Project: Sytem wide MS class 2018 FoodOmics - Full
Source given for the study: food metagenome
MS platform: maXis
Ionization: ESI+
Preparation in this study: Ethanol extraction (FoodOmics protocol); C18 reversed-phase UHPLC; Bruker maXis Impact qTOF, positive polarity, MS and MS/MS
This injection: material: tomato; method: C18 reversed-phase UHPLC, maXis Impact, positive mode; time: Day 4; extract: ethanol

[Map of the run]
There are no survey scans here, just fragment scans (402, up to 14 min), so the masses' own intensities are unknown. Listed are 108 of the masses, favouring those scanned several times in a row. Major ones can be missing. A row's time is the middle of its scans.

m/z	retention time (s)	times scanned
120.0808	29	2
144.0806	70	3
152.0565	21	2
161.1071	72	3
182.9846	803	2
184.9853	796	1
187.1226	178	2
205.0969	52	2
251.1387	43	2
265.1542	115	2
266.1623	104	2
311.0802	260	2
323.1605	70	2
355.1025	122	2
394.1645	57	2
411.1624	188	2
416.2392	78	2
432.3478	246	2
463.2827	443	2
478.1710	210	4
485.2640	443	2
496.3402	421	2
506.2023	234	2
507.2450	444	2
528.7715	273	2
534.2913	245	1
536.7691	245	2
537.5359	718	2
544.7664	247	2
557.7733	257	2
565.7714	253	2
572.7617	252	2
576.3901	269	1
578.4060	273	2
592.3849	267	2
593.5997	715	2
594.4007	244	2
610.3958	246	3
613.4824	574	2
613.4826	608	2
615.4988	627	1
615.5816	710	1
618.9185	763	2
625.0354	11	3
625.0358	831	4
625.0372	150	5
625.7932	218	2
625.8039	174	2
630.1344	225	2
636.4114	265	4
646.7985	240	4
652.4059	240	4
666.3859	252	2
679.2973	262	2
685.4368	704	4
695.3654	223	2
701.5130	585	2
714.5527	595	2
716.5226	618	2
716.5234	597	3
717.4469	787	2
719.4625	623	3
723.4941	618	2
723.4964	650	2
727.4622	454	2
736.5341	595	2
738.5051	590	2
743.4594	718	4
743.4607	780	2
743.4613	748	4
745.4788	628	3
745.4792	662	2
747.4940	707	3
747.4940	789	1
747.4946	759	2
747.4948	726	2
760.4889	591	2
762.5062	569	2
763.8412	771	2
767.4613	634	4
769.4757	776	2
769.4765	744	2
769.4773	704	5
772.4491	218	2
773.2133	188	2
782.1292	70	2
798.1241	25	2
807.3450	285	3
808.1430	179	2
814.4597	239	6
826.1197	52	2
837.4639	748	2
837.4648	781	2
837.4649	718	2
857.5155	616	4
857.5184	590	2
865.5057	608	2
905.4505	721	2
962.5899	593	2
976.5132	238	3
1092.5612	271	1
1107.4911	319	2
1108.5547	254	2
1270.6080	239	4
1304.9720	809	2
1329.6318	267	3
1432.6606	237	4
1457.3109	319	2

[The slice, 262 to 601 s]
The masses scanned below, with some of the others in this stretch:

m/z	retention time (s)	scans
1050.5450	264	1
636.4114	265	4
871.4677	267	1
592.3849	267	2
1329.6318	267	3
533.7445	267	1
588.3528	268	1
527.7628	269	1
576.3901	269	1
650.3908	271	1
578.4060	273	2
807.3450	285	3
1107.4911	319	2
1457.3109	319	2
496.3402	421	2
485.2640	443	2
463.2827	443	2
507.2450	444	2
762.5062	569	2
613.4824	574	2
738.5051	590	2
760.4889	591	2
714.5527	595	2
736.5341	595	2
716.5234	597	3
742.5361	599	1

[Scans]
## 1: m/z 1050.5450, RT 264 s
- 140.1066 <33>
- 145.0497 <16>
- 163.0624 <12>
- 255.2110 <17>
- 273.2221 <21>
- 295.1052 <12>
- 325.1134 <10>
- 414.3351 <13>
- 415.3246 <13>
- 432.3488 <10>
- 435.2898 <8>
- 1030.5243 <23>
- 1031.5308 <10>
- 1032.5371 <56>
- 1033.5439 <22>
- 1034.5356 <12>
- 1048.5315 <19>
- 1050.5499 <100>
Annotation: Best ion formula, uncertain: C50H84NO22+.
Annotated peaks:
- 145.0497 C6H9O4+
- 163.0624 C9H9NO2+•
- 255.2110 C19H27+
- 273.2221 C19H29O+
- 295.1052 C14H17NO6+•
- 325.1134 C12H21O10+
- 414.3351 C27H44NO2+
- 415.3246 C30H41N+•
- 432.3488 C27H46NO3+
- 435.2898 C29H39O3+
- 1031.5308 C50H81NO21+•
- 1032.5371 C50H82NO21+ (H2O lost)
- 1033.5439 C50H83NO21+•
- 1050.5499 C50H84NO22+ precursor

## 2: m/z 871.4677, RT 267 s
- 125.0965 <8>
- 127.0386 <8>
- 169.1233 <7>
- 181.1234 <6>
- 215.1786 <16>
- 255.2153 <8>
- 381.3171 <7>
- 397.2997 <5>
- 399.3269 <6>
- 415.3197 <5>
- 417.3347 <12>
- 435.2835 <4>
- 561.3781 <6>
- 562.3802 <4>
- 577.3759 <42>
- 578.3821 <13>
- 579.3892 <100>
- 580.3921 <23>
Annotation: Best ion formula, uncertain: C44H71O17+.
Annotated peaks:
- 125.0965 C8H13O+
- 127.0386 C6H7O3+
- 215.1786 C16H23+
- 381.3171 C27H41O+
- 399.3269 C27H43O2+
- 415.3197 C27H43O3+
- 417.3347 C27H45O3+
- 561.3781 C33H53O7+
- 577.3759 C33H53O8+
- 579.3892 C33H55O8+

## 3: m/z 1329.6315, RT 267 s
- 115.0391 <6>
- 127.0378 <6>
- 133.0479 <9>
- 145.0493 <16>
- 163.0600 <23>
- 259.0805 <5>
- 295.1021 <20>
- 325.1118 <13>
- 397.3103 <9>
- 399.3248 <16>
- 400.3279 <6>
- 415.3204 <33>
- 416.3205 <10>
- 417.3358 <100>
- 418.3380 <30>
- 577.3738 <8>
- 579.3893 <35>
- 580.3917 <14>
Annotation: Best ion formula, uncertain: C61H101O31+.
Annotated peaks:
- 115.0391 C5H7O3+
- 127.0378 C6H7O3+
- 145.0493 C6H9O4+
- 163.0600 C6H11O5+
- 259.0805 C11H15O7+
- 295.1021 C11H19O9+
- 325.1118 C12H21O10+
- 397.3103 C27H41O2+
- 399.3248 C27H43O2+
- 415.3204 C27H43O3+
- 417.3358 C27H45O3+

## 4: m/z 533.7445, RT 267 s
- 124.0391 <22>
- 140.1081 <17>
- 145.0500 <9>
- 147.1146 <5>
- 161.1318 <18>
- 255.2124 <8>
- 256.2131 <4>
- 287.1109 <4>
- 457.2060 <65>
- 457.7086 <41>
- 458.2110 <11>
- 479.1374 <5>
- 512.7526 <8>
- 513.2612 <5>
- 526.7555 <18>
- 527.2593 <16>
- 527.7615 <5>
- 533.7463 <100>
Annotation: Fragments with one fitting formula: 161.1318 C12H17+.

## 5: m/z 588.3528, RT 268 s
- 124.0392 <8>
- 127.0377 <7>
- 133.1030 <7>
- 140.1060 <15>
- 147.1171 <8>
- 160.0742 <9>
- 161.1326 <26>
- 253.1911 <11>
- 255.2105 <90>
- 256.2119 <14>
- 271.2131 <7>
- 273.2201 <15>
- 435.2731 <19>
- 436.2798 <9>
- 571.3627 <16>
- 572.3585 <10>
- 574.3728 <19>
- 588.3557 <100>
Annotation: Fragments with one fitting formula: 161.1326 C12H17+, 147.1171 C11H15+.

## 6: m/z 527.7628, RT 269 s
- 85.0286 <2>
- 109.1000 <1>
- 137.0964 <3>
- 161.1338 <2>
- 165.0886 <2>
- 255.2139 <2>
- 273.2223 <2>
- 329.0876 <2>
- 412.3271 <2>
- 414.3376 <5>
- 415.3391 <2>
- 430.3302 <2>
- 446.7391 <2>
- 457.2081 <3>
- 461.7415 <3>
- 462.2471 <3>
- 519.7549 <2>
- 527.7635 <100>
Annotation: Fragments with one fitting formula: 137.0964 C9H13O+, 85.0286 C4H5O2+.

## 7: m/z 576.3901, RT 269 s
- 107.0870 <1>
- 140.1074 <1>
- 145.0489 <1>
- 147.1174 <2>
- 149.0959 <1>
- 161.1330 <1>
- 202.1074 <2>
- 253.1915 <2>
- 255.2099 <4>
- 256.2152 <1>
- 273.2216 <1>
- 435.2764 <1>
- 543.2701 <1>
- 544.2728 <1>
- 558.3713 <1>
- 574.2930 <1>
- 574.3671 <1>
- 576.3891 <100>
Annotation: Best ion formula, uncertain: C33H54NO7+. Class: Steroids and steroid derivatives.
Annotated peaks:
- 140.1074 C8H14NO+
- 145.0489 C6H9O4+
- 147.1174 C11H15+
- 149.0959 C10H13O+
- 161.1330 C12H17+
- 202.1074 C9H16NO4+
- 255.2099 C19H27+
- 273.2216 C19H29O+
- 576.3891 C33H54NO7+ precursor
Structure candidates for C33H53NO7 [M+H]+, most likely first:
- 3beta-{O-glucopyranosyloxy}-22alphaN-spirosol-5-ene, CC1CCC2(NC1)OC1CC3C4CC=C5CC(OC6OC(CO)C(O)C(O)C6O)CCC5(C)C4CCC3(C)C1C2C, p=0.18
- something else, p=0.82

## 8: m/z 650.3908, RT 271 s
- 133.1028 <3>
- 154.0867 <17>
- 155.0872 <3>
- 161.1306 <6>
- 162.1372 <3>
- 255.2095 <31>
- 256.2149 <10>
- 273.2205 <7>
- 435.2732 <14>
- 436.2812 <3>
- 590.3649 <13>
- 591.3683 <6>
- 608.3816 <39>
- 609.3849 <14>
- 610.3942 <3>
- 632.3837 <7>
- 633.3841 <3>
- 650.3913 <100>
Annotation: Best ion formula, uncertain: C35H56NO10+.
Annotated peaks:
- 154.0867 C8H12NO2+
- 255.2095 C19H27+
- 273.2205 C19H29O+
- 435.2732 C25H39O6+
- 590.3649 C33H52NO8+ (C2H4O2 lost)
- 608.3816 C33H54NO9+ (C2H2O lost)
- 650.3913 C35H56NO10+ precursor

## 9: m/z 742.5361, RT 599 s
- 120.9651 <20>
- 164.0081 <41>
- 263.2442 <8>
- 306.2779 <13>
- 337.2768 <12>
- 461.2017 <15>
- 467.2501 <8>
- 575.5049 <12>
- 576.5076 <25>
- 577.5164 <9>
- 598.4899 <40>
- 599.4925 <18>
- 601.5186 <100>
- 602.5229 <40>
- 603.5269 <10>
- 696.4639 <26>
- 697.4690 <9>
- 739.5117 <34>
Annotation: PE 36:3, C41H76NO8P, [M+H]+; phosphatidylethanolamine by its class-specific fragments. Only the total of carbons and double bonds is known.
Annotated peaks:
- 306.2779 C20H36NO+
- 337.2768 C24H35N+•
- 576.5076 C33H71NO4P+ (C8H6O4 lost)
- 577.5164 C37H69O4+ (C4H8NO4P lost)
- 601.5186 C39H69O4+ (C2H8NO4P lost)

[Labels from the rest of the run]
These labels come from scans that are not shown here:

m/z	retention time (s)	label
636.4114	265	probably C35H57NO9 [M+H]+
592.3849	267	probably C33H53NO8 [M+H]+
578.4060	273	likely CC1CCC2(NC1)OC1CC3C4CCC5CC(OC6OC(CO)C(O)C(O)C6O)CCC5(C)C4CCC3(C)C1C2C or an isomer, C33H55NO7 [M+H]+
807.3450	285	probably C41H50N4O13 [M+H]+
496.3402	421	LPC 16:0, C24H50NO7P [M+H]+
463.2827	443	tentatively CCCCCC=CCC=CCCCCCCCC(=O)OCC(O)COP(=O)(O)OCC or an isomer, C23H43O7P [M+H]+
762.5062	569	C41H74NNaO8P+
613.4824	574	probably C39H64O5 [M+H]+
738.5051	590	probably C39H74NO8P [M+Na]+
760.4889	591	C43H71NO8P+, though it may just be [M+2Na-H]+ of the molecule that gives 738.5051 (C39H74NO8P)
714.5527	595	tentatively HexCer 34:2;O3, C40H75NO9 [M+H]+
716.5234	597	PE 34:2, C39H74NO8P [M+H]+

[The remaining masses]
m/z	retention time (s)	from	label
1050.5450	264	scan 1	tentatively C50H84NO22+
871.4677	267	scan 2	tentatively C44H71O17+
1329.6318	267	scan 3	tentatively C61H101O31+
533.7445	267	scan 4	unassigned
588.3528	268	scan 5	unassigned
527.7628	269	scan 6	unassigned
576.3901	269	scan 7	tentatively C33H54NO7+
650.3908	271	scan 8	tentatively C35H56NO10+
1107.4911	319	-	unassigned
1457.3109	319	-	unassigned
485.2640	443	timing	probably [M+Na]+ of the molecule that gives 463.2827 (tentatively CCCCCC=CCC=CCCCCCCCC(=O)OCC(O)COP(=O)(O)OCC or an isomer)
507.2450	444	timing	probably [M+2Na-H]+ of the molecule that gives 463.2827 (tentatively CCCCCC=CCC=CCCCCCCCC(=O)OCC(O)COP(=O)(O)OCC or an isomer)
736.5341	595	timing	probably [M+Na]+ of the molecule that gives 714.5527 (tentatively HexCer 34:2;O3)
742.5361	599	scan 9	PE 36:3, C41H76NO8P [M+H]+

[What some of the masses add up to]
- At 443 s, 3 masses probably come from one molecule, tentatively CCCCCC=CCC=CCCCCCCCC(=O)OCC(O)COP(=O)(O)OCC or an isomer (C23H43O7P): 463.2827 [M+H]+, 485.2640 [M+Na]+ and 507.2450 [M+2Na-H]+.
- At 595 s, 2 masses probably come from one molecule, tentatively HexCer 34:2;O3 (C40H75NO9): 714.5527 [M+H]+ and 736.5341 [M+Na]+.